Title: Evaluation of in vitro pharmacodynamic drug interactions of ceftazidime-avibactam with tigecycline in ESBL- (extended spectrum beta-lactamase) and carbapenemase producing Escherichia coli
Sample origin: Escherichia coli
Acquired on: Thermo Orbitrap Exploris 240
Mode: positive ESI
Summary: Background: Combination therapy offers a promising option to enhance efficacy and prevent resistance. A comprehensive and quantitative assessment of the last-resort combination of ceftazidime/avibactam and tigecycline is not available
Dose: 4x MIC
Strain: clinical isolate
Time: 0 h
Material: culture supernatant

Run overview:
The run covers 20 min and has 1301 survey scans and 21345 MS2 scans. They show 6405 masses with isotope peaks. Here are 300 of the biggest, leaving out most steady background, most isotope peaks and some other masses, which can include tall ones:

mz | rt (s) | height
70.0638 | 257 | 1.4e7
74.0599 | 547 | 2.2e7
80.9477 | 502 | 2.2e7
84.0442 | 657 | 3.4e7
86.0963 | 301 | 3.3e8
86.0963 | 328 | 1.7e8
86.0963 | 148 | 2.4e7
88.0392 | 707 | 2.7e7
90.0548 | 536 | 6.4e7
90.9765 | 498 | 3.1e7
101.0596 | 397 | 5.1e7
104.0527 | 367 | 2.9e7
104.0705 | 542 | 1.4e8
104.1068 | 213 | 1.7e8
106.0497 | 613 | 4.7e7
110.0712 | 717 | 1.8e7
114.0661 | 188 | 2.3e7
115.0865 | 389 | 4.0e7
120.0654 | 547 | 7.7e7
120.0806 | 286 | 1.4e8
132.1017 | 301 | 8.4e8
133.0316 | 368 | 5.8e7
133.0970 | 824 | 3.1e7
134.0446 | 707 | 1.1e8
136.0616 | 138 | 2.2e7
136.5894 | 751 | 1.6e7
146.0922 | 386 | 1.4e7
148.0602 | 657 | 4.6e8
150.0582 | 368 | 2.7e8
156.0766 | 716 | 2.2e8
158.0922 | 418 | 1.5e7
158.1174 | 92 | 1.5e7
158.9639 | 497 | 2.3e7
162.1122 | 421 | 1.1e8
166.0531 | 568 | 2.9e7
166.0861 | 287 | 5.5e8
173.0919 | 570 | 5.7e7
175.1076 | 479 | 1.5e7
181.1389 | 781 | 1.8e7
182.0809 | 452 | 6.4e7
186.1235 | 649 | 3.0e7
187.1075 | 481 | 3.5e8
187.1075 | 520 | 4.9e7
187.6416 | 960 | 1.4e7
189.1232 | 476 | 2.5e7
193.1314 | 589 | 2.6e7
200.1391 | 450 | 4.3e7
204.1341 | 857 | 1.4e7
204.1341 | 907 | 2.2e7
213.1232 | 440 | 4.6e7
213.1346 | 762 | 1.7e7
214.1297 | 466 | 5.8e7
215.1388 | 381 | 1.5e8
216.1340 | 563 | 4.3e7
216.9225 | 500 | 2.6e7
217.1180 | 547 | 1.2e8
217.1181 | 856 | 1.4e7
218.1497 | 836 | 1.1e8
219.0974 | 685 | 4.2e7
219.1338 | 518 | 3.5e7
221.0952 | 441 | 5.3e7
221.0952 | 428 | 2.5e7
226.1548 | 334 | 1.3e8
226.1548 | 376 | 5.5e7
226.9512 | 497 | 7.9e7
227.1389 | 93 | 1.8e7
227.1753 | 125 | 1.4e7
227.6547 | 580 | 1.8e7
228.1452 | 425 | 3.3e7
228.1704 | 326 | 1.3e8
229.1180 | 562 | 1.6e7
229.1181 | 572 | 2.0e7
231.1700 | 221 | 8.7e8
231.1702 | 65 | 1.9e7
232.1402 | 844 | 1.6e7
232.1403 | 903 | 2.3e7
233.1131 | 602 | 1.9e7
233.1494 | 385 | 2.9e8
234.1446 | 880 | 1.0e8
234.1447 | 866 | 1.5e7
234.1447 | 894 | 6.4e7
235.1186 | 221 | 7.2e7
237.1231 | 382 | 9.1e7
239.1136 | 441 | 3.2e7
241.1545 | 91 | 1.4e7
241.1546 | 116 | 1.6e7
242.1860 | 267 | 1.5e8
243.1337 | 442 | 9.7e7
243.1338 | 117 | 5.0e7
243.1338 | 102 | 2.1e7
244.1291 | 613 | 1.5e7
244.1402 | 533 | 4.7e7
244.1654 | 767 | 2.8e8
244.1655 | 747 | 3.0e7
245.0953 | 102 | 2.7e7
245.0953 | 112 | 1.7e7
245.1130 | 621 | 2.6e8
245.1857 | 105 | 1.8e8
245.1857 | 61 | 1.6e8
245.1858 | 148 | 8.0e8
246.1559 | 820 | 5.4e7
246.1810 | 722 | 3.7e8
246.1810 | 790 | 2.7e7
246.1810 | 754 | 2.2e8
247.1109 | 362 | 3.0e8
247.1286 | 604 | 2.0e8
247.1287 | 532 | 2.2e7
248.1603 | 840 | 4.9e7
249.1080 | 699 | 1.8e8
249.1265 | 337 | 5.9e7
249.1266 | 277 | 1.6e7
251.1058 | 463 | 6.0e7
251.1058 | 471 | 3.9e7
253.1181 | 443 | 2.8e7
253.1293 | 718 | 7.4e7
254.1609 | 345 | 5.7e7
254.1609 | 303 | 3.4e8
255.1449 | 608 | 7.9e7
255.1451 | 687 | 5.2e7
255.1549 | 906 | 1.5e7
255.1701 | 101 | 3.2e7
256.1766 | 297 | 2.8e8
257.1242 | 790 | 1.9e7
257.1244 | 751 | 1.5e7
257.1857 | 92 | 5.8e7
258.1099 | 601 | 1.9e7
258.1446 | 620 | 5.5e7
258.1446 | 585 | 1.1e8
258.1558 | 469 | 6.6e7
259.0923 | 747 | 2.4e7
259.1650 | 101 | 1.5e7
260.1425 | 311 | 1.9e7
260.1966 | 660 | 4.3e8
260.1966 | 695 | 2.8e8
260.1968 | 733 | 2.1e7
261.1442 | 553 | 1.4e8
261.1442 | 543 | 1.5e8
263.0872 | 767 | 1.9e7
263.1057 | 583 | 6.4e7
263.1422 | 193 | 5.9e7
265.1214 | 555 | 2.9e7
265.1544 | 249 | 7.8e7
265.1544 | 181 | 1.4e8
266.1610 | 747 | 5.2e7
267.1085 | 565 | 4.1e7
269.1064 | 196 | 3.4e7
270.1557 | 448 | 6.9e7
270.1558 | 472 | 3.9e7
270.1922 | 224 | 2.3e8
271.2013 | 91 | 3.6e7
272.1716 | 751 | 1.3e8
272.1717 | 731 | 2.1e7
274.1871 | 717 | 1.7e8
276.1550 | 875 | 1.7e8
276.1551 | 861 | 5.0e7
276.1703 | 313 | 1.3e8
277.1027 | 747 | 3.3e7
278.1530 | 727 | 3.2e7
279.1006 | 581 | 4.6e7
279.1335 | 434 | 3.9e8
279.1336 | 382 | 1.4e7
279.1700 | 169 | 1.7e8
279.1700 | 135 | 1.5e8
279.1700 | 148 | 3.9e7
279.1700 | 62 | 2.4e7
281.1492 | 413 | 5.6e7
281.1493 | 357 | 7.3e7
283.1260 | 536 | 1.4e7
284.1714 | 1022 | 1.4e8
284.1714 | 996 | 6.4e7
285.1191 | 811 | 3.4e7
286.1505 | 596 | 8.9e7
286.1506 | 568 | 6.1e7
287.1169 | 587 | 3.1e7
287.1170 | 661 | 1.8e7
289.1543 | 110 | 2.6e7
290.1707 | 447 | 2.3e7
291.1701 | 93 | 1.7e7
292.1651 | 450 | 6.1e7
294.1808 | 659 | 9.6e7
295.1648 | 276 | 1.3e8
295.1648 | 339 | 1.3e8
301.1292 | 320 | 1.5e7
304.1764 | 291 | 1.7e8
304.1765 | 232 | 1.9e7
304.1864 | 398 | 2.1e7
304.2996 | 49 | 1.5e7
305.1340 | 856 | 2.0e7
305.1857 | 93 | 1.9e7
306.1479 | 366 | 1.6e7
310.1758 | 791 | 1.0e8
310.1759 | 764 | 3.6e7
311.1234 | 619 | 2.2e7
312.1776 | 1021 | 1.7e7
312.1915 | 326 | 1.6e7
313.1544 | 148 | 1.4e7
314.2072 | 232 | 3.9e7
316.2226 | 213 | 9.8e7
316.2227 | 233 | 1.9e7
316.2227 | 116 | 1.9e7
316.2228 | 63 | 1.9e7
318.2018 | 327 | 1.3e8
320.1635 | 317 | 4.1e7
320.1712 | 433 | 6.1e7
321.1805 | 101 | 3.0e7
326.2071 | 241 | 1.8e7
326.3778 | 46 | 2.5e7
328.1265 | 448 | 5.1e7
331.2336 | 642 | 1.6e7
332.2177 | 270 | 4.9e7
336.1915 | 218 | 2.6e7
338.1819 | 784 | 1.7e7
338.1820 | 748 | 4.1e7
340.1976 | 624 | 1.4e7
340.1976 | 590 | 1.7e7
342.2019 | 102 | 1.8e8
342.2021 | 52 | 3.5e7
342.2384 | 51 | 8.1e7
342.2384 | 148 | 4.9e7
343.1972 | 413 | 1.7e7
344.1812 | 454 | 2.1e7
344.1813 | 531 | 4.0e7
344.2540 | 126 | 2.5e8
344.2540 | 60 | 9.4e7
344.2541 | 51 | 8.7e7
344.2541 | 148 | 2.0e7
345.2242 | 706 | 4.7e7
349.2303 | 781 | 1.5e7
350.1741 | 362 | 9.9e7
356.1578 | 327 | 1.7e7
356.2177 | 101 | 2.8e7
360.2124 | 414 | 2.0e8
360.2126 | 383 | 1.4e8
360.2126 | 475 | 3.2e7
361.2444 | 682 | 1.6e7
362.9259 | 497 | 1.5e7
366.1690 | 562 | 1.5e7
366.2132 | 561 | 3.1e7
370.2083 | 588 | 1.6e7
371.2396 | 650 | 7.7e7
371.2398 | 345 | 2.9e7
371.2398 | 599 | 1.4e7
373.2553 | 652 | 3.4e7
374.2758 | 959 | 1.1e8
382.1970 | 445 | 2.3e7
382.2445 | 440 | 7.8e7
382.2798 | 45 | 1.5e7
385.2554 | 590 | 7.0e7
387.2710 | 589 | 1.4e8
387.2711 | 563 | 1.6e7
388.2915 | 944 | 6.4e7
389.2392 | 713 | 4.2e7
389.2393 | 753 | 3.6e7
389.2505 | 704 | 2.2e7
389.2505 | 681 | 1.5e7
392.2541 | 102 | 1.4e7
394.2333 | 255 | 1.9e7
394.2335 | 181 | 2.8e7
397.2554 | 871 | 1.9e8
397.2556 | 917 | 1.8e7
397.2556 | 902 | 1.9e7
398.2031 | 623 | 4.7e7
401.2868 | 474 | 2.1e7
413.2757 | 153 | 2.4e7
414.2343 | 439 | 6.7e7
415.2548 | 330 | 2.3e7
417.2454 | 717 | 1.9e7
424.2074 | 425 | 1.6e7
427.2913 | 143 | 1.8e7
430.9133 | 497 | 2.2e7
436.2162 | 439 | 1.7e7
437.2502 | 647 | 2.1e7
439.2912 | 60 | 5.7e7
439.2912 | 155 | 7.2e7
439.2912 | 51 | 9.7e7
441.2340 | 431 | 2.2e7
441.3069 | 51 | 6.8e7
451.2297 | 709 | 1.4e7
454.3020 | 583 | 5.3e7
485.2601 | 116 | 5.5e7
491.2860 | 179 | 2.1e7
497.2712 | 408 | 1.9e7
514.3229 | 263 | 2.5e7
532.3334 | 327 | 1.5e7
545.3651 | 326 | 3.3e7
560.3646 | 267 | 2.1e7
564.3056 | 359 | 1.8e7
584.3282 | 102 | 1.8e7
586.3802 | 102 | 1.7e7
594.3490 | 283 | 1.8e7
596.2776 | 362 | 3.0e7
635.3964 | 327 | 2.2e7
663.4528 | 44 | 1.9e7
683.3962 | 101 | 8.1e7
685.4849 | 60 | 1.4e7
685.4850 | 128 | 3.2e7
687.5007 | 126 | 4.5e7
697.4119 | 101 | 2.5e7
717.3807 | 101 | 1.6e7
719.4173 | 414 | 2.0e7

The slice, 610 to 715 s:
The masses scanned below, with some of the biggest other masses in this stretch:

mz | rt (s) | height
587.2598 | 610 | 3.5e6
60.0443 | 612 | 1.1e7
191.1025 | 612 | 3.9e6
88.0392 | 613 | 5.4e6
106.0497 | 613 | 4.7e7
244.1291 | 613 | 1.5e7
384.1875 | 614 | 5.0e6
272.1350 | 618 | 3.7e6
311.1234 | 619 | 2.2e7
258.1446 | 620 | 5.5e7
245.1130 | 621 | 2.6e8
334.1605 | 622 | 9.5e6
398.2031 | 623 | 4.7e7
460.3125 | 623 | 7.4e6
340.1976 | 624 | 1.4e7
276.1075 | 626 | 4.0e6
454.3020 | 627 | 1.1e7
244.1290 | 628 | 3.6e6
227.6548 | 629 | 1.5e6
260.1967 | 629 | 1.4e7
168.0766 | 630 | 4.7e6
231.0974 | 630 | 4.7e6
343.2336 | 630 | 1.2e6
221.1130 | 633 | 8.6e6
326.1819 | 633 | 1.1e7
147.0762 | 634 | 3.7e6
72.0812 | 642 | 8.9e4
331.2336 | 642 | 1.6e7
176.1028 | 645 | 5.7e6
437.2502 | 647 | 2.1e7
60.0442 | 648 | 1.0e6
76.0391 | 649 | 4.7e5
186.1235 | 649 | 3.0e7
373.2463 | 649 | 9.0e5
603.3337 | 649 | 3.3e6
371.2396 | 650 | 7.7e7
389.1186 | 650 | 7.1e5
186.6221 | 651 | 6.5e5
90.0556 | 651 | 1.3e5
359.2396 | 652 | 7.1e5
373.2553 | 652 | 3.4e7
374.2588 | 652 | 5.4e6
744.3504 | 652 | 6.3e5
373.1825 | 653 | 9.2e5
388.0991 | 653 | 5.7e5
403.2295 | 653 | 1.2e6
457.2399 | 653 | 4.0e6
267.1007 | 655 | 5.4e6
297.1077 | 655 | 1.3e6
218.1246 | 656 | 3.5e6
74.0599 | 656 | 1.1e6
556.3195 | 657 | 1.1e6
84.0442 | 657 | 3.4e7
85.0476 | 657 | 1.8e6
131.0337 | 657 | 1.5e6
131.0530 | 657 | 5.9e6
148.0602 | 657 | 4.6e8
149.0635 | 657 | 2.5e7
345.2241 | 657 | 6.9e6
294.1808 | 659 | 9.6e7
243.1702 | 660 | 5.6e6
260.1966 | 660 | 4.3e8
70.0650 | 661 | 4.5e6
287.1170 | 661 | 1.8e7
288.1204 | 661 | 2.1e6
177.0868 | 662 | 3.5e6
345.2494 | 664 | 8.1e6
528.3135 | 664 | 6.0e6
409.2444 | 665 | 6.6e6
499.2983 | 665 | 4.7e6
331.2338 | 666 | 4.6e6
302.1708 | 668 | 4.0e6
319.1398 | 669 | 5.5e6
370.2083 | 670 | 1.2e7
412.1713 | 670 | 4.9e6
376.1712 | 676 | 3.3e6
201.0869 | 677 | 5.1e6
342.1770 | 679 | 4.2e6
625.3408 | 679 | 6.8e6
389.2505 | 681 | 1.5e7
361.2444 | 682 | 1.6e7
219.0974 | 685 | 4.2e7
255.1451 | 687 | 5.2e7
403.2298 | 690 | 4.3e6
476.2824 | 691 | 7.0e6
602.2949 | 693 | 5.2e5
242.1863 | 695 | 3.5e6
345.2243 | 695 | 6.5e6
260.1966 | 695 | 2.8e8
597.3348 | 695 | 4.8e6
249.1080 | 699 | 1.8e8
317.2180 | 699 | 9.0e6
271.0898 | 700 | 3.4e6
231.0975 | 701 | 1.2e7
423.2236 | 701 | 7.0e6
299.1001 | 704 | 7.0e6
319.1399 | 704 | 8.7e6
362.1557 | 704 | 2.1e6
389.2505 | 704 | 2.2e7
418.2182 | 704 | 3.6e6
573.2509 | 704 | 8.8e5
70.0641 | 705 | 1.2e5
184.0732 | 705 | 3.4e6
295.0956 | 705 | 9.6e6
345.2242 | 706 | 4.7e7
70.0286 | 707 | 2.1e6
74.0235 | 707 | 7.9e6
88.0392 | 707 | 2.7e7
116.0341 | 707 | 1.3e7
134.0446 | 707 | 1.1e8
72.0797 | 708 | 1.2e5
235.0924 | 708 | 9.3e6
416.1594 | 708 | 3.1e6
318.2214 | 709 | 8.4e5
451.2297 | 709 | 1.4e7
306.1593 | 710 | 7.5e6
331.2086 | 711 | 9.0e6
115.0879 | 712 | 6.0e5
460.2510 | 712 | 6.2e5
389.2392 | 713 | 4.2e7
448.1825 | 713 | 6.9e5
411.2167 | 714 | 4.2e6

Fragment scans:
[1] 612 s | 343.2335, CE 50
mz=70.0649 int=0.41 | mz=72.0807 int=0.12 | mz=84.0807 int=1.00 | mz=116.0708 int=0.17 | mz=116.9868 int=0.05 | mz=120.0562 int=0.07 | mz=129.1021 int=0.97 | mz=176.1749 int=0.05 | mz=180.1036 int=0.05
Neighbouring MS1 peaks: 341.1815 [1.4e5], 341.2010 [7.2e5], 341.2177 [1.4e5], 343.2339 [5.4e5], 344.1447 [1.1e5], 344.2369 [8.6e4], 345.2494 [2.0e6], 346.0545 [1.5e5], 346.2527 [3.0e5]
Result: [M+H]+ of C16H30N4O4; a weak lead is Lys-Val-Pro, CC(C)C(NC(=O)C(N)CCCCN)C(=O)N1CCCC1C(=O)O or something close to it. Confidence 0.50. Likely class: Carboxylic acids and derivatives.
Candidates for C16H30N4O4 [M+H]+, with the chance of each: Lys-Val-Pro, CC(C)C(NC(=O)C(N)CCCCN)C(=O)N1CCCC1C(=O)O, p=0.38 | Val-Lys-Pro, CC(C)C(N)C(=O)NC(CCCCN)C(=O)N1CCCC1C(=O)O, p=0.03 | not listed, p=0.59
Peak assignments: 70.0649 C4H8N+ | 72.0807 C4H10N+ | 84.0807 C5H10N+ | 116.0708 C5H10NO2+ | 120.0562 C6H6N3+ | 129.1021 C6H13N2O+ | 176.1749 C8H22N3O+ (C8H9NO3 lost)

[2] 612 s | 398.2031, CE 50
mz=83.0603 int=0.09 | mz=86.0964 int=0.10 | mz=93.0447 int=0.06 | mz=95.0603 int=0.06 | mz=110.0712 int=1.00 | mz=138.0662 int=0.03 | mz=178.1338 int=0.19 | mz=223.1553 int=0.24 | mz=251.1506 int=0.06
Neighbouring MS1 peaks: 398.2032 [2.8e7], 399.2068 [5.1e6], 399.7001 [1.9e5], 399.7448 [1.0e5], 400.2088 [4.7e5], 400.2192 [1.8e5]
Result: [M+H]+ of C17H27N5O6; a weak lead is CCC(C)C(NC(=O)C(N)Cc1cnc[nH]1)C(=O)NC(CCC(=O)O)C(=O)O or something close to it. Confidence 0.52.
Candidates for C17H27N5O6 [M+H]+, with the chance of each: CCC(C)C(NC(=O)C(N)Cc1cnc[nH]1)C(=O)NC(CCC(=O)O)C(=O)O, p=0.40 | CC(C)CC(NC(=O)C(N)Cc1cnc[nH]1)C(=O)NC(CCC(=O)O)C(=O)O, p=0.08 | not listed, p=0.52
Peak assignments: 83.0603 C4H7N2+ | 86.0964 C5H12N+ | 93.0447 C5H5N2+ | 95.0603 C5H7N2+ | 110.0712 C5H8N3+ | 178.1338 C10H16N3+ | 223.1553 C11H19N4O+ (C6H9NO5 lost) | 251.1506 C12H19N4O2+ (C5H9NO4 lost)

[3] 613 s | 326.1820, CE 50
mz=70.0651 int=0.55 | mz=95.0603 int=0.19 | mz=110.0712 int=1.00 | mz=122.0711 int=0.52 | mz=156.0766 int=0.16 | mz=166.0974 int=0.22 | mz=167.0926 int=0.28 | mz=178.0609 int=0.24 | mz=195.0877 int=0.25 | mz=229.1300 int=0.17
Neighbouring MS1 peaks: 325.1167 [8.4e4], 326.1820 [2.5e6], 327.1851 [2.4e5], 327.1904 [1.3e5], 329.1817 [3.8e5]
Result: Likely formula C14H23N5O4 ([M+H]+, ion C14H24N5O4+). Confidence 1.00. Likely class: Polypeptides.
Candidates for C14H23N5O4 [M+H]+, with the chance of each: CC(C)CC(NC(=O)C(Cc1cnc[nH]1)NC(=O)CN)C(=O)O, p=0.11 | CCC(C)C(NC(=O)C(Cc1cnc[nH]1)NC(=O)CN)C(=O)O, p=0.07 | not listed, p=0.82
Peak assignments: 70.0651 C4H8N+ | 95.0603 C5H7N2+ | 110.0712 C5H8N3+ | 122.0711 C6H8N3+ | 156.0766 C6H10N3O2+ (C8H14N2O2 lost) | 166.0974 C8H12N3O+ (C6H12N2O3 lost) | 167.0926 C7H11N4O+ (C7H13NO3 lost) | 178.0609 C8H8N3O2+ (C6H16N2O2 lost) | 195.0877 C8H11N4O2+ (C6H13NO2 lost) | 229.1300 C9H17N4O3+ (C5H7NO lost)

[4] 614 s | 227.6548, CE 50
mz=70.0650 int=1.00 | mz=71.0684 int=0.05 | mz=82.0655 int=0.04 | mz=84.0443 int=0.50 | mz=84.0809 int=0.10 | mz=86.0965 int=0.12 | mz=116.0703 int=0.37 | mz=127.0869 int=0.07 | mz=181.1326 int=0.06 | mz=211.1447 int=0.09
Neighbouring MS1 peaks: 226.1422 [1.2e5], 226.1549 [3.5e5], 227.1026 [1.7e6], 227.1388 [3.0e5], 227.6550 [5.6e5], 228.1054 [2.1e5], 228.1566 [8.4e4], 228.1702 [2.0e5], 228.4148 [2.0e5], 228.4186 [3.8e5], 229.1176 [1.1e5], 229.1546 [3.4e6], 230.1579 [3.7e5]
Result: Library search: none. No confident formula.

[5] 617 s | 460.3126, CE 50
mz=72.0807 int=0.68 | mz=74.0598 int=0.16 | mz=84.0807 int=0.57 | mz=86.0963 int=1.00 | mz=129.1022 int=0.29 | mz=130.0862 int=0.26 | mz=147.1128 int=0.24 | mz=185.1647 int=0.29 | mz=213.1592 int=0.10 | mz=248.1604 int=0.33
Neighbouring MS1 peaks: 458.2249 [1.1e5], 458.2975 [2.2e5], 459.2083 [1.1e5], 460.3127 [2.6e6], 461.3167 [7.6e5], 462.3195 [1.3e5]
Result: Likely formula C21H41N5O6 ([M+H]+, ion C21H42N5O6+). Confidence 1.00. Likely class: Polypeptides.
Candidates for C21H41N5O6 [M+H]+, with the chance of each: CCC(C)C(NC(=O)C(N)C(C)C)C(=O)NC(C(=O)NC(CCCCN)C(=O)O)C(C)O (in silico), p=0.14 | not listed, p=0.86
Peak assignments: 72.0807 C4H10N+ | 74.0598 C3H8NO+ | 84.0807 C5H10N+ | 86.0963 C5H12N+ | 129.1022 C6H13N2O+ | 130.0862 C6H12NO2+ | 147.1128 C6H15N2O2+ | 185.1647 C10H21N2O+ | 213.1592 C11H21N2O2+ | 248.1604 C10H22N3O4+

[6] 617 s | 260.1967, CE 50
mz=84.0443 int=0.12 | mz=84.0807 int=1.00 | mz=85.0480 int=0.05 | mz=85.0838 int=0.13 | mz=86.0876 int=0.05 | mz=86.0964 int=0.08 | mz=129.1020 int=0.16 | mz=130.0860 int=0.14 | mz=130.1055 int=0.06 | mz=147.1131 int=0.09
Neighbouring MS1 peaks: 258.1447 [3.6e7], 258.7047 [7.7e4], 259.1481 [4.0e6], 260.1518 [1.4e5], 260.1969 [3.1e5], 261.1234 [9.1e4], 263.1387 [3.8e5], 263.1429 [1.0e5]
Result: Level 3: C12H25N3O3 | [M+H]+ | H-Lys-Leu-OH or isomer | CC(C)CC(NC(=O)C(N)CCCCN)C(=O)O Ambiguous: Lysyl-Isoleucine (CCC(C)C(NC(=O)C(N)CCCCN)C(=O)O) fits too.
Peak assignments: 84.0807 C5H10N+ (C7H16N2O3 lost) | 86.0964 C5H12N+ (C7H14N2O3 lost) | 129.1020 C6H13N2O+ (C6H13NO2 lost) | 130.0860 C6H12NO2+ (C6H14N2O lost) | 147.1131 C6H15N2O2+ (C6H11NO lost)

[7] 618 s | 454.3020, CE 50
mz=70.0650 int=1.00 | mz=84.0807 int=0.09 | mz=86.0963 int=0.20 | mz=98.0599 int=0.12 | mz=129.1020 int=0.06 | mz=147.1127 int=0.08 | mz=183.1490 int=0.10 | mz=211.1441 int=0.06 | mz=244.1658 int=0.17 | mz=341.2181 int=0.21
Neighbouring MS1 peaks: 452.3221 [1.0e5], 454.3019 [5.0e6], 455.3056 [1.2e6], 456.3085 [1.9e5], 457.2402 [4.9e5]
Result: Likely formula C22H39N5O5 ([M+H]+, ion C22H40N5O5+). Confidence 1.00. Likely class: Polypeptides.
Candidates for C22H39N5O5 [M+H]+, with the chance of each: CCC(C)C(N)C(=O)N1CCCC1C(=O)N1CCCC1C(=O)NC(CCCCN)C(=O)O (in silico), p=0.20 | not listed, p=0.80
Peak assignments: 70.0650 C4H8N+ | 84.0807 C5H10N+ | 86.0963 C5H12N+ | 98.0599 C5H8NO+ | 129.1020 C6H13N2O+ | 147.1127 C6H15N2O2+ | 183.1490 C10H19N2O+ | 211.1441 C11H19N2O2+ | 244.1658 C11H22N3O3+ | 341.2181 C16H29N4O4+ (C6H11NO lost)

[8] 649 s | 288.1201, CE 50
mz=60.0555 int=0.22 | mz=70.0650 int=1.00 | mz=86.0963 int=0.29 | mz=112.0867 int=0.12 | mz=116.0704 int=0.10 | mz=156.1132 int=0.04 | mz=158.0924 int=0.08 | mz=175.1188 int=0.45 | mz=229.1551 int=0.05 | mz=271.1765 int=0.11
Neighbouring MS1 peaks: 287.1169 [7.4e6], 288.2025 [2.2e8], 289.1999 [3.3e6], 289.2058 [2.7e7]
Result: Likely methionylhistidine, CSCCC(N)C(=O)NC(Cc1cnc[nH]1)C(=O)O or a close isomer (C11H18N4O3S, [M+H]+). Confidence 0.71. Likely class: Carboxylic acids and derivatives. What was isolated is the M+1 isotope of that ion. The spectrum may be mixed.

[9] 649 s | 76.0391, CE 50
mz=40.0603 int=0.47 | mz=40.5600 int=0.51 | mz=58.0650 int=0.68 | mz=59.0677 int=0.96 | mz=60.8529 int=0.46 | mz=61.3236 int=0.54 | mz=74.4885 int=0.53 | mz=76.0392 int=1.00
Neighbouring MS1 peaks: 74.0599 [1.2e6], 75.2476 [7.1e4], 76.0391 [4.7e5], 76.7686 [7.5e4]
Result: Ion formula probably C2H6NO2+. This scan alone may not settle the call. Much of the strong signal is not assigned to this ion.

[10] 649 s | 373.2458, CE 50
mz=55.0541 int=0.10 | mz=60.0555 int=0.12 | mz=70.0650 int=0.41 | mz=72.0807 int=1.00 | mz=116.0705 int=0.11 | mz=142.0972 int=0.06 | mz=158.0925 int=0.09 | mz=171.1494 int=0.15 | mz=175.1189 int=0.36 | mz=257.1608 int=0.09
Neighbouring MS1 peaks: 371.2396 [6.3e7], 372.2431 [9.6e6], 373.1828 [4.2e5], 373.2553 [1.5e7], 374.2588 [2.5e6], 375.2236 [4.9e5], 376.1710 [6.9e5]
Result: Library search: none. No confident formula. Small ions: 171.1494 C9H19N2O+, 158.0925 C6H12N3O2+, 142.0972 C6H12N3O+, 116.0705 C5H10NO2+, 72.0807 C4H10N+, 70.0650 C4H8N+, 55.0541 C4H7+. Often a marker: 70.0650 (proline immonium); isomers are possible. The spectrum may be mixed.

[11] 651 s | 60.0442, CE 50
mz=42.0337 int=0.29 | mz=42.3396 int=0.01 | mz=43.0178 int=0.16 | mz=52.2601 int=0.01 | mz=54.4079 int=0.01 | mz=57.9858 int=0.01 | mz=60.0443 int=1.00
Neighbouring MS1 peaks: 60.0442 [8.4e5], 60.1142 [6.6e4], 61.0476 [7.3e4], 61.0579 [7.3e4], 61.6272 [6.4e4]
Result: Composition C2H6NO+; not identified further. May be an in-source fragment. Confidence 0.99.
Peak assignments: 42.0337 C2H4N+ (H2O lost) | 43.0178 C2H3O+ (NH3 lost) | 60.0443 precursor

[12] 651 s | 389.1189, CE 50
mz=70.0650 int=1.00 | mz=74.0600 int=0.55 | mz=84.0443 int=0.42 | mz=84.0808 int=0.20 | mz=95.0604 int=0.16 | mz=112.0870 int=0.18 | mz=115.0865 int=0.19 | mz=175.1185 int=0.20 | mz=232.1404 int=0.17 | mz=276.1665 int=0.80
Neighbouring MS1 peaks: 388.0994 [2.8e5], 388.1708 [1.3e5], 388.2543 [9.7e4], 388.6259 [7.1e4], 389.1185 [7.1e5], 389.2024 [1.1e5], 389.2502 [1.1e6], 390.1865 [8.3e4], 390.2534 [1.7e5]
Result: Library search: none. No confident formula. Small ions: 115.0865 C5H11N2O+, 112.0870 C5H10N3+, 95.0604 C5H7N2+, 84.0808 C5H10N+, 84.0443 C4H6NO+, 74.0600 C3H8NO+, 70.0650 C4H8N+. Often a marker: 84.0808 (lysine or pipecolate immonium), 84.0443 (glutamate or glutamine fragment), 70.0650 (proline immonium); isomers are possible. The spectrum may be mixed.

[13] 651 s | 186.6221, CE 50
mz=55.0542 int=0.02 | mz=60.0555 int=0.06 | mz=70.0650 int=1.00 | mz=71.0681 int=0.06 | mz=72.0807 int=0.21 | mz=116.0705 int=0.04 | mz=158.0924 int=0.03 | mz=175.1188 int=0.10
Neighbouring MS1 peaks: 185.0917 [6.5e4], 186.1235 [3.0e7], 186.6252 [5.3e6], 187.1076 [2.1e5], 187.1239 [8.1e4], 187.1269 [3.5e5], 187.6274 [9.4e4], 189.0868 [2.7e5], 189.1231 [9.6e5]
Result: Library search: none. No confident formula. The spectrum may be mixed.

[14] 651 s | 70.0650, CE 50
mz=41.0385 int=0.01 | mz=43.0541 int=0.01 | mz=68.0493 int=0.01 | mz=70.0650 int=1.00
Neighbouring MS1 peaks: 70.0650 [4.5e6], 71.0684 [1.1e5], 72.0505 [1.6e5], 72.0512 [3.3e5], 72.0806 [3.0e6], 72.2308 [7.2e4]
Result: Composition C4H8N+; not identified further. May be an in-source fragment. Confidence 0.99.
Peak assignments: 41.0385 C3H5+ (CH3N lost) | 43.0541 C3H7+ (HCN lost) | 70.0650 precursor

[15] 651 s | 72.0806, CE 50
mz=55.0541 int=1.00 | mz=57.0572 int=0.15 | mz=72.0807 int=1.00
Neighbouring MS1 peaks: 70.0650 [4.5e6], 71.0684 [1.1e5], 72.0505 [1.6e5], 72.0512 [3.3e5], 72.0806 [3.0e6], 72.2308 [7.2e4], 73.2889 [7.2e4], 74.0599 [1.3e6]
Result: Composition C4H10N+; not identified further. May be an in-source fragment. Confidence 1.00.
Peak assignments: 55.0541 C4H7+ (NH3 lost) | 72.0807 precursor

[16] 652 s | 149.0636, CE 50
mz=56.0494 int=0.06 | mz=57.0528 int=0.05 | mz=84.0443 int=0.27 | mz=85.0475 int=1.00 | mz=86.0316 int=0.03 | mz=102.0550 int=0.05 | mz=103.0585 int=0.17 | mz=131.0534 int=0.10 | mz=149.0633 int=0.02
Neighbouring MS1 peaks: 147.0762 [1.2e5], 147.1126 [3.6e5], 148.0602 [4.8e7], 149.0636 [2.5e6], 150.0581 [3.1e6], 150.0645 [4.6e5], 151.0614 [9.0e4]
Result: Composition C5H10NO4+; not identified further. What was isolated is the M+1 isotope of that ion.

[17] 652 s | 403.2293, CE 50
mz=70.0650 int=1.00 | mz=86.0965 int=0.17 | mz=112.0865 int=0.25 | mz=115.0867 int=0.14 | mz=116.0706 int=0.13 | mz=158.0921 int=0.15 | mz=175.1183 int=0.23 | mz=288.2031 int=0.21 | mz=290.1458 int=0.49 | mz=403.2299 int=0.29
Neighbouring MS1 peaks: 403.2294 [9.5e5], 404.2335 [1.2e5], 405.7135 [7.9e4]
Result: [M+H]+ of C16H30N6O6; a weak lead is leucylaspartylarginine, CC(C)CC(N)C(=O)NC(CC(=O)O)C(=O)NC(CCCN=C(N)N)C(=O)O or something close to it. Confidence 0.52. Likely class: Polypeptides.
Peak assignments: 70.0650 C4H8N+ | 86.0965 C5H12N+ | 112.0865 C5H10N3+ | 115.0867 C5H11N2O+ | 116.0706 C5H10NO2+ | 158.0921 C6H12N3O2+ | 175.1183 C6H15N4O2+ | 288.2031 C12H26N5O3+ (C4H5NO3 lost) | 290.1458 C10H20N5O5+ (C6H11NO lost) | 403.2299 precursor

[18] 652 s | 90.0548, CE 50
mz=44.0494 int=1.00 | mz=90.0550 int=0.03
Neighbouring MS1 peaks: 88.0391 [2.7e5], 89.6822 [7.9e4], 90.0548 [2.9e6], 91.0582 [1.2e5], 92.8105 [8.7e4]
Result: Likely formula C3H7NO2 ([M+H]+, ion C3H8NO2+). This scan alone may not settle the call. Confidence 0.71.
Candidates for C3H7NO2 [M+H]+, with the chance of each: Alanine, CC(N)C(=O)O, p=0.31 | Sarcosine, CNCC(=O)O, p=0.03 | not listed, p=0.66
Peak assignments: 44.0494 C2H6N+ (CH2O2 lost) | 90.0550 precursor

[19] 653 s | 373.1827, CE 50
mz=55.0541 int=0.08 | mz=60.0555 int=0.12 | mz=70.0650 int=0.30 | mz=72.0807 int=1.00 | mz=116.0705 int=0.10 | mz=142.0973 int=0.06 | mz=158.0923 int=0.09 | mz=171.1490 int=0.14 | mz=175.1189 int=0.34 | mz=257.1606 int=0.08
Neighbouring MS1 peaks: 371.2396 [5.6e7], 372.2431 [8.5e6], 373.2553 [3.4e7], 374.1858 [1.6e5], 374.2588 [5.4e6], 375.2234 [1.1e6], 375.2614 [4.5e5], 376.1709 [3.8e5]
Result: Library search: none. Ranked ion formulas (unconfirmed): C14H25N6O6+ 0.66. Top candidate: [M+H]+ of C14H24N6O6. Assuming C14H25N6O6+: fragment formulas: 257.1606 C11H21N4O3+, 175.1189 C6H15N4O2+, 171.1490 C9H19N2O+, 158.0923 C6H12N3O2+, 142.0973 C6H12N3O+, 116.0705 C5H10NO2+, 72.0807 C4H10N+, 70.0650 C4H8N+, 55.0541 C4H7+. The spectrum may be mixed.

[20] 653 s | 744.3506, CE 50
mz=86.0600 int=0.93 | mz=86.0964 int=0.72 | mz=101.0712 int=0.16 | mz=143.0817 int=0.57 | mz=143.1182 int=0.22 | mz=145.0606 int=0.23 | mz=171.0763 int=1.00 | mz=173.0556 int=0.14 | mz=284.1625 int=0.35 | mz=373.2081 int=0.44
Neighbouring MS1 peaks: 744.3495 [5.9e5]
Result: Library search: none. No confident formula. Small ions: 173.0556 C6H9N2O4+, 171.0763 C7H11N2O3+, 145.0606 C5H9N2O3+, 143.1182 C7H15N2O+, 143.0817 C6H11N2O2+, 101.0712 C4H9N2O+, 86.0964 C5H12N+, 86.0600 C4H8NO+. Often a marker: 86.0964 (leucine or isoleucine immonium); isomers are possible.

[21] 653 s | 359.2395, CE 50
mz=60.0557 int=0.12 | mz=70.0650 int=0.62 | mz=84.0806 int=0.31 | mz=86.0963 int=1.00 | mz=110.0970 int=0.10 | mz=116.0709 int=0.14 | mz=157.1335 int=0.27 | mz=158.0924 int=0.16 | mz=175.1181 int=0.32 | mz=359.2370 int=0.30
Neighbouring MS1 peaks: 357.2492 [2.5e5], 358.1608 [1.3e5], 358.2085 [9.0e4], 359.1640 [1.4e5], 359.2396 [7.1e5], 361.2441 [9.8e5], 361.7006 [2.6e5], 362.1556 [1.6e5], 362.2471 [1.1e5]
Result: Likely formula C15H30N6O4 ([M+H]+, ion C15H31N6O4+). Confidence 0.99. Likely class: Polypeptides.
Candidates for C15H30N6O4 [M+H]+, with the chance of each: alanylleucylarginine, CC(C)CC(NC(=O)C(C)N)C(=O)NC(CCCN=C(N)N)C(=O)O, p=0.07 | alanylisoleucylarginine, CCC(C)C(NC(=O)C(C)N)C(=O)NC(CCCN=C(N)N)C(=O)O, p=0.04 | not listed, p=0.89
Peak assignments: 70.0650 C4H8N+ | 84.0806 C5H10N+ | 86.0963 C5H12N+ | 110.0970 C7H12N+ | 116.0709 C5H10NO2+ | 157.1335 C8H17N2O+ | 158.0924 C6H12N3O2+ | 175.1181 C6H15N4O2+ (C9H16N2O2 lost) | 359.2370 precursor

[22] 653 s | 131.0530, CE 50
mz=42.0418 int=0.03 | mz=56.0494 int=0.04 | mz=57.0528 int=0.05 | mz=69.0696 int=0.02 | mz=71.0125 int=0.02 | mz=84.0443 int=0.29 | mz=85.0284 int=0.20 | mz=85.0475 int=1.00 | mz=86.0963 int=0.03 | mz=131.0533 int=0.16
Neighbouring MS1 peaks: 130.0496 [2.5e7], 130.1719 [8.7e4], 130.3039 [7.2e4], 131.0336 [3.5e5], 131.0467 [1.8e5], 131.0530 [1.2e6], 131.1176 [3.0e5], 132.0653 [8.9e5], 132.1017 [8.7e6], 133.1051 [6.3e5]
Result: Composition C5H8NO3+; not identified further. What was isolated is the M+1 isotope of that ion.

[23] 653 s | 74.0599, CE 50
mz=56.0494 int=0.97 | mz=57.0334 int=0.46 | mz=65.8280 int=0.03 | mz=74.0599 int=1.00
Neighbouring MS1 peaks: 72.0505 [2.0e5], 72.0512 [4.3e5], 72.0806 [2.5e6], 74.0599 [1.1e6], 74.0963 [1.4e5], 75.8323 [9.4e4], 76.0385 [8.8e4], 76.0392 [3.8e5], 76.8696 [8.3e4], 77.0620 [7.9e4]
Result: Likely formula C3H7NO ([M+H]+, ion C3H8NO+). Confidence 0.89.
Candidates for C3H7NO [M+H]+, with the chance of each: Aminoacetone, CC(=O)CN, p=0.39 | Propanamide, CCC(N)=O, p=0.09 | 2-aminoprop-2-en-1-ol, C=C(N)CO, p=0.03 | not listed, p=0.49
Peak assignments: 56.0494 C3H6N+ (H2O lost) | 57.0334 C3H5O+ (NH3 lost) | 74.0599 precursor

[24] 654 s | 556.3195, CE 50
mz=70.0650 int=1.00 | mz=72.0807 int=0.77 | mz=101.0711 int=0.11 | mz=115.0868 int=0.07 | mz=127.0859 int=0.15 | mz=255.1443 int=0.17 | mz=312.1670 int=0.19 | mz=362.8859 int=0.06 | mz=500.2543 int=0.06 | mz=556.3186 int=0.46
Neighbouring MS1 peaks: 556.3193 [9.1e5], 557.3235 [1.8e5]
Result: Likely formula C23H41N9O7 ([M+H]+, ion C23H42N9O7+). Confidence 0.82.
Peak assignments: 70.0650 C4H8N+ | 72.0807 C4H10N+ | 101.0711 C4H9N2O+ | 115.0868 C5H11N2O+ | 127.0859 C6H11N2O+ | 312.1670 C13H22N5O4+ | 556.3186 precursor

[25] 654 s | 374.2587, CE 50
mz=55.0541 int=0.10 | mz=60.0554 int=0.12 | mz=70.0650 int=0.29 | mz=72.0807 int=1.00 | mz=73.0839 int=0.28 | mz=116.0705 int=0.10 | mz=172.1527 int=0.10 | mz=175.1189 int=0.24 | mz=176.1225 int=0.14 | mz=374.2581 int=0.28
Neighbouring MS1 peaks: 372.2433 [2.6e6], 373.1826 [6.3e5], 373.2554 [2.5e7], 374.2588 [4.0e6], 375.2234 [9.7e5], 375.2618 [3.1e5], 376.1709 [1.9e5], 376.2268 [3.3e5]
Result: Ion formula probably C16H33N6O4+. What was isolated is the M+1 isotope of that ion. Confidence 0.78.

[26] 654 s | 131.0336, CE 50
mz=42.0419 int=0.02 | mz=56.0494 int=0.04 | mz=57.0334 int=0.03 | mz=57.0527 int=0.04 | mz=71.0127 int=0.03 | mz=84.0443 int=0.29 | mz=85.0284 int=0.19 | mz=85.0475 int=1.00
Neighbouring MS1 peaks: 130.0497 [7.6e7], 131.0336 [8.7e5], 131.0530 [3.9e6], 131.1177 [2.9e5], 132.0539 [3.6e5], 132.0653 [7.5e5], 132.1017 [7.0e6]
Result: Likely formula C5H6O4 ([M+H]+, ion C5H7O4+). Much of the strong signal is not assigned to this ion. The spectrum may be mixed.

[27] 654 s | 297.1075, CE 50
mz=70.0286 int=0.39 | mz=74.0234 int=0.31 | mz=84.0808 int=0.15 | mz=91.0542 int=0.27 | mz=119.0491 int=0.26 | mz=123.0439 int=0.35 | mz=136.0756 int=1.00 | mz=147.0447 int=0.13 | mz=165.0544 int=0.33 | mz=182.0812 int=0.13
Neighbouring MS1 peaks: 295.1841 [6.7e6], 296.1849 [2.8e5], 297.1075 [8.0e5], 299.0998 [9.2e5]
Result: Tentatively NC(CC(=O)NC(Cc1ccc(O)cc1)C(=O)O)C(=O)O (C13H16N2O6, [M+H]+). Confidence 0.58.
Candidates for C13H16N2O6 [M+H]+, with the chance of each: NC(CC(=O)NC(Cc1ccc(O)cc1)C(=O)O)C(=O)O, p=0.58 | Aspartyltyrosine, NC(CC(=O)O)C(=O)NC(Cc1ccc(O)cc1)C(=O)O, p=0.09 | not listed, p=0.33
Peak assignments: 70.0286 C3H4NO+ | 74.0234 C2H4NO2+ | 84.0808 C5H10N+ | 91.0542 C7H7+ | 119.0491 C8H7O+ (C5H10N2O5 lost) | 123.0439 C7H7O2+ (C6H10N2O4 lost) | 136.0756 C8H10NO+ (C5H7NO5 lost) | 147.0447 C9H7O2+ (C4H10N2O4 lost) | 165.0544 C9H9O3+ (C4H8N2O3 lost) | 182.0812 C9H12NO3+ (C4H5NO3 lost)

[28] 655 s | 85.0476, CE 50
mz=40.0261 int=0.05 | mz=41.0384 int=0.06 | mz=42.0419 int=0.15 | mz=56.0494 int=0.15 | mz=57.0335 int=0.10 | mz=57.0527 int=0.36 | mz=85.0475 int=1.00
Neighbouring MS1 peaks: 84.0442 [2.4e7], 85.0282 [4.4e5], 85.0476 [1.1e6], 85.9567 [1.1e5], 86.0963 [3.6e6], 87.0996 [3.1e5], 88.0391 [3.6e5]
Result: Composition C4H6NO+; not identified further. What was isolated is the M+1 isotope of that ion.

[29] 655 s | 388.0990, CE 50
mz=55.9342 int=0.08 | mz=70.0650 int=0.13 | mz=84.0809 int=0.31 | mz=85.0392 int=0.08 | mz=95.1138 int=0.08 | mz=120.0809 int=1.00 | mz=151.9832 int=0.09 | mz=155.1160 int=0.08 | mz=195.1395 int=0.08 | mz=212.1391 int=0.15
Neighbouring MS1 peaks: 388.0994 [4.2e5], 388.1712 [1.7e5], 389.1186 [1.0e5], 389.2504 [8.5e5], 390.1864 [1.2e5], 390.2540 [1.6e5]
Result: Likely formula C15H21N3O5S2 ([M+H]+, ion C15H22N3O5S2+). Confidence 0.92. Likely class: Carboxylic acids and derivatives. This scan alone may not settle the call.
Candidates for C15H21N3O5S2 [M+H]+, with the chance of each: NC(CSSCC(NC(=O)C(N)Cc1ccccc1)C(=O)O)C(=O)O (in silico), p=0.18 | not listed, p=0.82
Peak assignments: 70.0650 C4H8N+ | 84.0809 C5H10N+ | 85.0392 C3H5N2O+ | 120.0809 C8H10N+ | 151.9832 C3H6NO2S2+ | 212.1391 C10H18N3O2+ (C5H4O3S2 lost)

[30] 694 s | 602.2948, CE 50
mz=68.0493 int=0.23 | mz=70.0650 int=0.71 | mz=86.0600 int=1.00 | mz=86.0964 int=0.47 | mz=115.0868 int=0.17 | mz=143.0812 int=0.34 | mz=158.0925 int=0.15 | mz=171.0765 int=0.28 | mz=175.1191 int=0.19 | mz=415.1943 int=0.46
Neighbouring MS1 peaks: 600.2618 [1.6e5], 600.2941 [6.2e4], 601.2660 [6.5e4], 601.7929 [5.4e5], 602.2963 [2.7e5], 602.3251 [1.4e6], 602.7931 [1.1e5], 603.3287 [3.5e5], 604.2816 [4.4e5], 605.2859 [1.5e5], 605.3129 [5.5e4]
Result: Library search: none. No confident formula. Small ions: 171.0765 C7H11N2O3+, 158.0925 C6H12N3O2+, 143.0812 C6H11N2O2+, 115.0868 C5H11N2O+, 86.0964 C5H12N+, 86.0600 C4H8NO+, 70.0650 C4H8N+, 68.0493 C4H6N+. Often a marker: 86.0964 (leucine or isoleucine immonium), 70.0650 (proline immonium); isomers are possible. The spectrum may be mixed.

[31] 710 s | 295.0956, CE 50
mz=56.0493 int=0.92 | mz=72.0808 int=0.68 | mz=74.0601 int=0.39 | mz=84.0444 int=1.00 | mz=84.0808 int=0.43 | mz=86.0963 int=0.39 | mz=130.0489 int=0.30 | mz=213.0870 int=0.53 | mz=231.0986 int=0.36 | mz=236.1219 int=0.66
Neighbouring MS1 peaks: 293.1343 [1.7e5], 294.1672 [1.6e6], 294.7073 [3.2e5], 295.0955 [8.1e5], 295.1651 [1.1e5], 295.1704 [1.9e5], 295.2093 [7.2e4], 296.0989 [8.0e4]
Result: Ion formula probably C10H19N2O6S+. Confidence 0.57. Likely class: Carboxylic acids and derivatives.
Candidates for C10H18N2O6S [M+H]+, with the chance of each: C[S+]([O-])CCC(NC(=O)C(N)CCC(=O)O)C(=O)O, p=0.04 | CS(=O)CCC(N)C(=O)NC(CCC(=O)O)C(=O)O (in silico), p=0.04 | CC(O)C(NC(=O)C(CCS(C)=O)NC=O)C(=O)O (in silico), p=0.03 | not listed, p=0.89
Peak assignments: 56.0493 C3H6N+ | 72.0808 C4H10N+ | 74.0601 C3H8NO+ | 84.0444 C4H6NO+ | 84.0808 C5H10N+ | 86.0963 C5H12N+ | 130.0489 C5H8NO3+ (C5H11NO3S lost) | 213.0870 C9H13N2O4+

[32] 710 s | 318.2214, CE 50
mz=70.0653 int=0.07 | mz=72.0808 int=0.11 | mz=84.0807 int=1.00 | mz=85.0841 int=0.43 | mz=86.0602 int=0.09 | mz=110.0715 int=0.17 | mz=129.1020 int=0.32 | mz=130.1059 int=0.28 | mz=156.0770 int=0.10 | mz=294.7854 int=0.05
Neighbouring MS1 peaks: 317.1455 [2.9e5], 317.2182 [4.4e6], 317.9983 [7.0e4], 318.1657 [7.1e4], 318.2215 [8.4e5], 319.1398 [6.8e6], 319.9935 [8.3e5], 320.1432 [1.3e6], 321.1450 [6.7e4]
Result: Likely formula C14H28N4O4 ([M+H]+, ion C14H29N4O4+). What was isolated is the M+1 isotope of that ion. Confidence 0.93.

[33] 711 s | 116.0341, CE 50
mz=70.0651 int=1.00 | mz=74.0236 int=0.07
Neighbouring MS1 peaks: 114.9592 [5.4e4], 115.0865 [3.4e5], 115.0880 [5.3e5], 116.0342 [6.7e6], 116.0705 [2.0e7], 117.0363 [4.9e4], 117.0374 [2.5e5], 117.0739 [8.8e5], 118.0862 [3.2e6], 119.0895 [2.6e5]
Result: Composition C4H6NO3+; not identified further. This ion alone may not settle the call. Much of the strong signal is not assigned to this ion. The spectrum may be mixed.

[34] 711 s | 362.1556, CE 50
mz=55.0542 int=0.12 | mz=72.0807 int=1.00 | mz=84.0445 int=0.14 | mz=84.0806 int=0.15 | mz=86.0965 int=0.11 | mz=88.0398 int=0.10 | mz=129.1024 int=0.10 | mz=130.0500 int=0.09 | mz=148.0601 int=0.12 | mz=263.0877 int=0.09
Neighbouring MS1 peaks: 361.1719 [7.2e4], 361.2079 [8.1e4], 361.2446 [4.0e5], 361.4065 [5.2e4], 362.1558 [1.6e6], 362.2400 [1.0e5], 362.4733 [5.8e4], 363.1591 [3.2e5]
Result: [M+H]+ of C14H23N3O8; a weak lead is Val-Asp-Glu, CC(C)C(N)C(=O)NC(CC(=O)O)C(=O)NC(CCC(=O)O)C(=O)O or something close to it. Confidence 0.63. Likely class: Polypeptides.
Peak assignments: 55.0542 C4H7+ | 72.0807 C4H10N+ | 84.0445 C4H6NO+ | 84.0806 C5H10N+ | 86.0965 C5H12N+ | 88.0398 C3H6NO2+ | 129.1024 C6H13N2O+ | 130.0500 C5H8NO3+ | 148.0601 C5H10NO4+ | 263.0877 C9H15N2O7+ (C5H9NO lost)

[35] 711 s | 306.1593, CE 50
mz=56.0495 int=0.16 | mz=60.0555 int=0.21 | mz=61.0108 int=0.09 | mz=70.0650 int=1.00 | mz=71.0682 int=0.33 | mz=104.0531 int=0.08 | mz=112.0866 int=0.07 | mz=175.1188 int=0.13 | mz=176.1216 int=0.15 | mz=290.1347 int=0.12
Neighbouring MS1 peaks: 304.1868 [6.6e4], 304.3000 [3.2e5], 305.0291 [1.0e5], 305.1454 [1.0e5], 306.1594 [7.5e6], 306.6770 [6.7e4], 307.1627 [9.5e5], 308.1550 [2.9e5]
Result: Likely formula C11H23N5O3S ([M+H]+, ion C11H24N5O3S+). Confidence 0.84. Likely class: Carboxylic acids and derivatives.
Peak assignments: 56.0495 C3H6N+ | 61.0108 C2H5S+ | 70.0650 C4H8N+ | 104.0531 C4H10NS+ | 112.0866 C5H10N3+ (C6H14N2O3S lost) | 175.1188 C6H15N4O2+ (C5H9NOS lost) | 176.1216 C7H18N3S+ (C4H6N2O3 lost)

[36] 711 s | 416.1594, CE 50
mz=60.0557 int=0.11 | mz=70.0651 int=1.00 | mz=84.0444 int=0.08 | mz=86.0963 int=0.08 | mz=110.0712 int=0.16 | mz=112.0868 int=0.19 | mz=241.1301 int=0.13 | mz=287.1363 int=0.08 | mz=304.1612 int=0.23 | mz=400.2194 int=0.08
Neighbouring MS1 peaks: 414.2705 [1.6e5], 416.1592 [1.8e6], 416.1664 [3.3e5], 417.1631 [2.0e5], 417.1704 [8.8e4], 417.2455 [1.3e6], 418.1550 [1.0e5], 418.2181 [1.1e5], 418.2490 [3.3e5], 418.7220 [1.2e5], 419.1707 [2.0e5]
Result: [M+H]+ of C16H25N5O6S; a weak lead is CSCCC(N)C(=O)NC(Cc1cnc[nH]1)C(=O)NC(CCC(=O)O)C(=O)O or something close to it. Confidence 0.58. Likely class: Polypeptides. This scan alone may not settle the call.
Peak assignments: 70.0651 C4H8N+ | 84.0444 C4H6NO+ | 86.0963 C5H12N+ | 110.0712 C5H8N3+ | 112.0868 C5H10N3+ | 241.1301 C10H17N4O3+ (C6H9NO3S lost) | 304.1612 C11H22N5O5+ (C5H4OS lost)

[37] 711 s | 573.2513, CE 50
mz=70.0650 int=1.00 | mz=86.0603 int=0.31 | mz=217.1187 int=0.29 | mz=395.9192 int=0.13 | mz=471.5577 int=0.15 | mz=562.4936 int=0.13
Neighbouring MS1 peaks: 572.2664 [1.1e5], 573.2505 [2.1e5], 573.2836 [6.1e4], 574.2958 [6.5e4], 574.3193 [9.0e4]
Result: Likely formula C23H36N6O11 ([M+H]+, ion C23H37N6O11+). This scan alone may not settle the call. Confidence 0.92.
Peak assignments: 70.0650 C4H8N+ | 86.0603 C4H8NO+

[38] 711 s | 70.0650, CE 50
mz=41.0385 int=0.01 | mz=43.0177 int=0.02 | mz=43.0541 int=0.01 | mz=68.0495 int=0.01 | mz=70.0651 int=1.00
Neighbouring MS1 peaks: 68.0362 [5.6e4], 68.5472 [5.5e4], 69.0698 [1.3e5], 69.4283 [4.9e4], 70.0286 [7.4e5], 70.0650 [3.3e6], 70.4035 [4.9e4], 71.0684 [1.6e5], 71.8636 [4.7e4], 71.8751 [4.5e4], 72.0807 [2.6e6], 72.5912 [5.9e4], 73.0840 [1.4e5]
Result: Composition C4H8N+; not identified further.

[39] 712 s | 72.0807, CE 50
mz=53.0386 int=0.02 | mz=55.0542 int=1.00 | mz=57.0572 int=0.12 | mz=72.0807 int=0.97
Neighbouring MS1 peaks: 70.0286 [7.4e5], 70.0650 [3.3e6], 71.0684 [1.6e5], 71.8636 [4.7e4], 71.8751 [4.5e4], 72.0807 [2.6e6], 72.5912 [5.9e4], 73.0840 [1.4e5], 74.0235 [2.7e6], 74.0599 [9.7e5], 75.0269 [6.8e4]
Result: Composition C4H10N+; not identified further. Confidence 1.00.
Peak assignments: 55.0542 C4H7+ (NH3 lost) | 72.0807 precursor

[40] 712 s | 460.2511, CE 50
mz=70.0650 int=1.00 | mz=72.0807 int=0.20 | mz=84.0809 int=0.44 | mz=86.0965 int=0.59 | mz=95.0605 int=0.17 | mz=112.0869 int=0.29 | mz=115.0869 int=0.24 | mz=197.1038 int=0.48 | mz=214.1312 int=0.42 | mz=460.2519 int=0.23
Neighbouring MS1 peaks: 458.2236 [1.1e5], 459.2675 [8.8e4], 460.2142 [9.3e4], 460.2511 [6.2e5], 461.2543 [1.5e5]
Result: Ion formula probably C18H34N7O7+. Confidence 0.75.
Peak assignments: 70.0650 C4H8N+ | 72.0807 C4H10N+ | 84.0809 C5H10N+ | 86.0965 C5H12N+ | 95.0605 C5H7N2+ | 112.0869 C5H10N3+ | 115.0869 C5H11N2O+ | 197.1038 C8H13N4O2+ | 460.2519 precursor

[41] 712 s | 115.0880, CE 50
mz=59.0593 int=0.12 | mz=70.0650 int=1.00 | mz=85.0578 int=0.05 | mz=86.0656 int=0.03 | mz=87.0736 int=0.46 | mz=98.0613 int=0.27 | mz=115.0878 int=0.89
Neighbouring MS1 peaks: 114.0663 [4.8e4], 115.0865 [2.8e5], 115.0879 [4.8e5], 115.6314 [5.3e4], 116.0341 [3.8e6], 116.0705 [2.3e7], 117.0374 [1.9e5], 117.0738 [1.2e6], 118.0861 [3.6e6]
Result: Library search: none. No confident formula. Losses from the precursor: NH3 to 98.0613. Small ions: 70.0650 C4H8N+. Often a marker: 70.0650 (proline immonium); isomers are possible.

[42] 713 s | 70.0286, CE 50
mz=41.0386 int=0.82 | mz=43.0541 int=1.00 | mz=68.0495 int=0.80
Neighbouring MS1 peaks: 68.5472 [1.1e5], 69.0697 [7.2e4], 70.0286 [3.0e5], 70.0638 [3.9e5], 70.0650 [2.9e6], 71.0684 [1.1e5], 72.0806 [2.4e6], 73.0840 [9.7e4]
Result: Composition C3H4NO+; not identified further. This scan alone may not settle the call. The spectrum may be mixed.

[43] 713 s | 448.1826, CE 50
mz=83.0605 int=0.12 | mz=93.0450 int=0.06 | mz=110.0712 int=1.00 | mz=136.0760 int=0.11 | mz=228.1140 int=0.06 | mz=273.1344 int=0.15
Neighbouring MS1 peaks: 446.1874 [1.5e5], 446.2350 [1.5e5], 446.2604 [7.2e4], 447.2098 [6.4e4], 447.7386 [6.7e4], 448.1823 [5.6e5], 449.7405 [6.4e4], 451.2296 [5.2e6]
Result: [M+H]+ of C20H25N5O7; a weak lead is NC(Cc1cnc[nH]1)C(=O)NC(Cc1ccc(O)cc1)C(=O)NC(CCC(=O)O)C(=O)O or something close to it. Confidence 0.68.
Peak assignments: 83.0605 C4H7N2+ | 93.0450 C5H5N2+ | 110.0712 C5H8N3+ | 136.0760 C8H10NO+ | 273.1344 C14H17N4O2+ (C6H9NO5 lost)

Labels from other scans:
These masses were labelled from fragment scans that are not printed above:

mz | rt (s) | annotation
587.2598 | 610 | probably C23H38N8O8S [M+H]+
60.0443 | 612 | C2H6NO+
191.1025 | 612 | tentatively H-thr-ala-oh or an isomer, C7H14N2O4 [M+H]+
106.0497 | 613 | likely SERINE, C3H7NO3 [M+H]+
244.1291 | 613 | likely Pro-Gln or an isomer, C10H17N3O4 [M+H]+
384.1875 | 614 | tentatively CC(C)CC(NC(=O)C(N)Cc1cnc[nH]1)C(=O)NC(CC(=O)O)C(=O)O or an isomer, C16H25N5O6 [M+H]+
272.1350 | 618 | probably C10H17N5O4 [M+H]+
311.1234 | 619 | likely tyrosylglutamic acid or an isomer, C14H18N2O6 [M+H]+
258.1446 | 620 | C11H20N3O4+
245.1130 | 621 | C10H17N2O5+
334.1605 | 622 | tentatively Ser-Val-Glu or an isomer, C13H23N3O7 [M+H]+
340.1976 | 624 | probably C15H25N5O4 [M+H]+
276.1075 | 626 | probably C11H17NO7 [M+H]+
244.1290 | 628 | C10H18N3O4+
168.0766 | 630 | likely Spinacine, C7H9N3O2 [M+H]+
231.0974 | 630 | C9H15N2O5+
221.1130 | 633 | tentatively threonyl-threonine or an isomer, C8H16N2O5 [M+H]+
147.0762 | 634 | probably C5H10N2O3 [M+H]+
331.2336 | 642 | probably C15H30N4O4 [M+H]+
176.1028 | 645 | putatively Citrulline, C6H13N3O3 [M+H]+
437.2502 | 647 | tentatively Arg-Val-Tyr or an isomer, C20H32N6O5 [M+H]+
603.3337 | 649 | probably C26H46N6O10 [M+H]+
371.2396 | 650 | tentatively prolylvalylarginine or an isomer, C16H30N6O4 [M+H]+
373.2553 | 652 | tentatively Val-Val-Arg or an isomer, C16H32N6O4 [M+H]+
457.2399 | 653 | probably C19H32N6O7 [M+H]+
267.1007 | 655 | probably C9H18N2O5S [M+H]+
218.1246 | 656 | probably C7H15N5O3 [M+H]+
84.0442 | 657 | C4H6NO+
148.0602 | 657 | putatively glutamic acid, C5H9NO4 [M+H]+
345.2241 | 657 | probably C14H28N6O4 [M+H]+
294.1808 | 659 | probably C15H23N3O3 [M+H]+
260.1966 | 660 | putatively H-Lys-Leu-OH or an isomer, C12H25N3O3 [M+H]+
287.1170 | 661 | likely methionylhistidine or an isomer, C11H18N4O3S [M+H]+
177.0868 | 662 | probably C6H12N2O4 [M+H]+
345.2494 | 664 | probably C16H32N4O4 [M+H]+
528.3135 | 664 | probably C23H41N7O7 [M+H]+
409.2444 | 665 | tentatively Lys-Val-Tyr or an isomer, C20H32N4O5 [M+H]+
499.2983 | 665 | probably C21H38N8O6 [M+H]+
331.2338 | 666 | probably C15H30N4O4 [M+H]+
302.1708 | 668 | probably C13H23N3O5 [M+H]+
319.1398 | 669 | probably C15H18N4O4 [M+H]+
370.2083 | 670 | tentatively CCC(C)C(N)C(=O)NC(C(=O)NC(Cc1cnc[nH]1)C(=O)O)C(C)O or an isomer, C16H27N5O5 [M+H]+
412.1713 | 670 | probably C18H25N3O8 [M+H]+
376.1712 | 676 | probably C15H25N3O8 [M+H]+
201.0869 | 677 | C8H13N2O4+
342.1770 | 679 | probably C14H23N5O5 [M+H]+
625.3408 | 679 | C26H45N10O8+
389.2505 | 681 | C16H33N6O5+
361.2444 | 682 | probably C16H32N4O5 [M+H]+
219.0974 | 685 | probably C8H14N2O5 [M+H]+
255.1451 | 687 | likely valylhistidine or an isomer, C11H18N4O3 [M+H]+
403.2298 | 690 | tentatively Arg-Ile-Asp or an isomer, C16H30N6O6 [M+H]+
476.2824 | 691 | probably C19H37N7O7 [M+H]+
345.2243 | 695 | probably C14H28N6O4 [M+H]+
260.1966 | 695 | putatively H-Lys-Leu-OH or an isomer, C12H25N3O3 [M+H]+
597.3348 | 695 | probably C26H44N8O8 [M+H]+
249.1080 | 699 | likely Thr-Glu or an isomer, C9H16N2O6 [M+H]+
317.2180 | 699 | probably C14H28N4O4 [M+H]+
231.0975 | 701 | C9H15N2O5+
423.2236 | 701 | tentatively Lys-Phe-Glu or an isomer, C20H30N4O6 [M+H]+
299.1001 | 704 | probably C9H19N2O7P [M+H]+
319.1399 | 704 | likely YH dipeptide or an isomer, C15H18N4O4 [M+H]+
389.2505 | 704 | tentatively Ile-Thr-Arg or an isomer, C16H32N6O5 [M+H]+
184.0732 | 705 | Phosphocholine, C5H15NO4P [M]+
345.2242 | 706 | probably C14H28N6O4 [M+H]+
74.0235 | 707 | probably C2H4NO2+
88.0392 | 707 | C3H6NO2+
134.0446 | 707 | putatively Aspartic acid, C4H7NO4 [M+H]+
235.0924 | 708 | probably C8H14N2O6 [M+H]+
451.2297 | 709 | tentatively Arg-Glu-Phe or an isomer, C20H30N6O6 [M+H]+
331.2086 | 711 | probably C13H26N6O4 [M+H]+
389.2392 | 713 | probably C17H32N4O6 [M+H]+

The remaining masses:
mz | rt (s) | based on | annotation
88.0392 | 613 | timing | probably [M+H-H2O]+ of the molecule that gives 106.0497 (likely SERINE)
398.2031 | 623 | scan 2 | tentatively CCC(C)C(NC(=O)C(N)Cc1cnc[nH]1)C(=O)NC(CCC(=O)O)C(=O)O or an isomer, C17H27N5O6 [M+H]+
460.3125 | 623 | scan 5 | probably C21H41N5O6 [M+H]+
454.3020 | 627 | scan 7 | probably C22H39N5O5 [M+H]+
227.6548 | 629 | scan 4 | no label
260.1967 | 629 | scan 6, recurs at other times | tentatively H-Lys-Leu-OH or an isomer, C12H25N3O3 [M+H]+ (perhaps background, or a peak's tail)
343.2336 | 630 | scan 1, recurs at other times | tentatively Lys-Val-Pro or an isomer, C16H30N4O4 [M+H]+ (perhaps background, or a peak's tail)
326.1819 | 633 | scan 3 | probably C14H23N5O4 [M+H]+
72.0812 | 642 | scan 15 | C4H10N+
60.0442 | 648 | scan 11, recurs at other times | C2H6NO+ (perhaps background, or a peak's tail)
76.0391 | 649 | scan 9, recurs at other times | tentatively C2H6NO2+ (the spectrum may be mixed) (perhaps background, or a peak's tail)
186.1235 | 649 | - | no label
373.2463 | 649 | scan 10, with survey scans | probably an isotope peak of 371.2396
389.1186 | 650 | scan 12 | no label
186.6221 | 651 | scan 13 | no label
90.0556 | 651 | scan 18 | probably C3H7NO2 [M+H]+
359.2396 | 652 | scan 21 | probably C15H30N6O4 [M+H]+
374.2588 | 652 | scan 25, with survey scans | probably an isotope peak of 373.2553
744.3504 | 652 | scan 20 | no label
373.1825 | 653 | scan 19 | no label
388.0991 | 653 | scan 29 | probably C15H21N3O5S2 [M+H]+
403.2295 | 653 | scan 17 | tentatively leucylaspartylarginine or an isomer, C16H30N6O6 [M+H]+
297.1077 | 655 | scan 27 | tentatively NC(CC(=O)NC(Cc1ccc(O)cc1)C(=O)O)C(=O)O, C13H16N2O6 [M+H]+
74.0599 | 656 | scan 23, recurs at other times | probably C3H7NO [M+H]+ (perhaps background, or a peak's tail)
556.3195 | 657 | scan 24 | probably C23H41N9O7 [M+H]+
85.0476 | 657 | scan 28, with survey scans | probably an isotope peak of 84.0442
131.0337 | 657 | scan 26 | probably C5H6O4 [M+H]+ (the spectrum may be mixed)
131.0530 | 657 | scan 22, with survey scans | probably an isotope peak of 130.0497
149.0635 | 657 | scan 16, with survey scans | probably an isotope peak of 148.0602
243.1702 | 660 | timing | probably [M+H-NH3]+ of the molecule that gives 260.1966 (putatively H-Lys-Leu-OH or an isomer)
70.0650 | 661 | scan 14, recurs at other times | C4H8N+ (perhaps background, or a peak's tail)
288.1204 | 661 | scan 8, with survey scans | probably an isotope peak of 287.1170
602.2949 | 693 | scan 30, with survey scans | probably an isotope peak of 601.7930
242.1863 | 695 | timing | probably [M+H-H2O]+ of the molecule that gives 260.1966 (putatively H-Lys-Leu-OH or an isomer)
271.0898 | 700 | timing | probably [M+Na]+ of the molecule that gives 249.1080 (likely Thr-Glu or an isomer)
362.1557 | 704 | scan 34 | tentatively Val-Asp-Glu or an isomer, C14H23N3O8 [M+H]+
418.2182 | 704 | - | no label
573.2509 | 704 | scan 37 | probably C23H36N6O11 [M+H]+
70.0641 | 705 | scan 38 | probably C4H8N+
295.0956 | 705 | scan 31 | tentatively C10H19N2O6S+
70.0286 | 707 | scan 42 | probably C3H4NO+ (the spectrum may be mixed)
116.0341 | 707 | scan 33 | probably C4H6NO3+ (the spectrum may be mixed)
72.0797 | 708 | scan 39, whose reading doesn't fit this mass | no label
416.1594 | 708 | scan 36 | tentatively CSCCC(N)C(=O)NC(Cc1cnc[nH]1)C(=O)NC(CCC(=O)O)C(=O)O or an isomer, C16H25N5O6S [M+H]+
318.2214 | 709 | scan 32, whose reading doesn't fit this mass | no label
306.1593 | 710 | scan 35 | probably C11H23N5O3S [M+H]+
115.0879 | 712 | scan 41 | no label
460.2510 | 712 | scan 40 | tentatively C18H34N7O7+
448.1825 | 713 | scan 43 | tentatively NC(Cc1cnc[nH]1)C(=O)NC(Cc1ccc(O)cc1)C(=O)NC(CCC(=O)O)C(=O)O or an isomer, C20H25N5O7 [M+H]+
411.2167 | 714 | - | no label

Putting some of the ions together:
- At 613 s, 2 masses probably come from one molecule, likely SERINE (C3H7NO3): 106.0497 [M+H]+ and 88.0392 [M+H-H2O]+.
- At 660 s, 2 masses probably come from one molecule, putatively H-Lys-Leu-OH or an isomer (C12H25N3O3): 260.1966 [M+H]+ and 243.1702 [M+H-NH3]+.
- At 695 s, 2 masses probably come from one molecule, putatively H-Lys-Leu-OH or an isomer (C12H25N3O3): 260.1966 [M+H]+ and 242.1863 [M+H-H2O]+.
- At 699 s, 2 masses probably come from one molecule, likely Thr-Glu or an isomer (C9H16N2O6): 249.1080 [M+H]+ and 271.0898 [M+Na]+.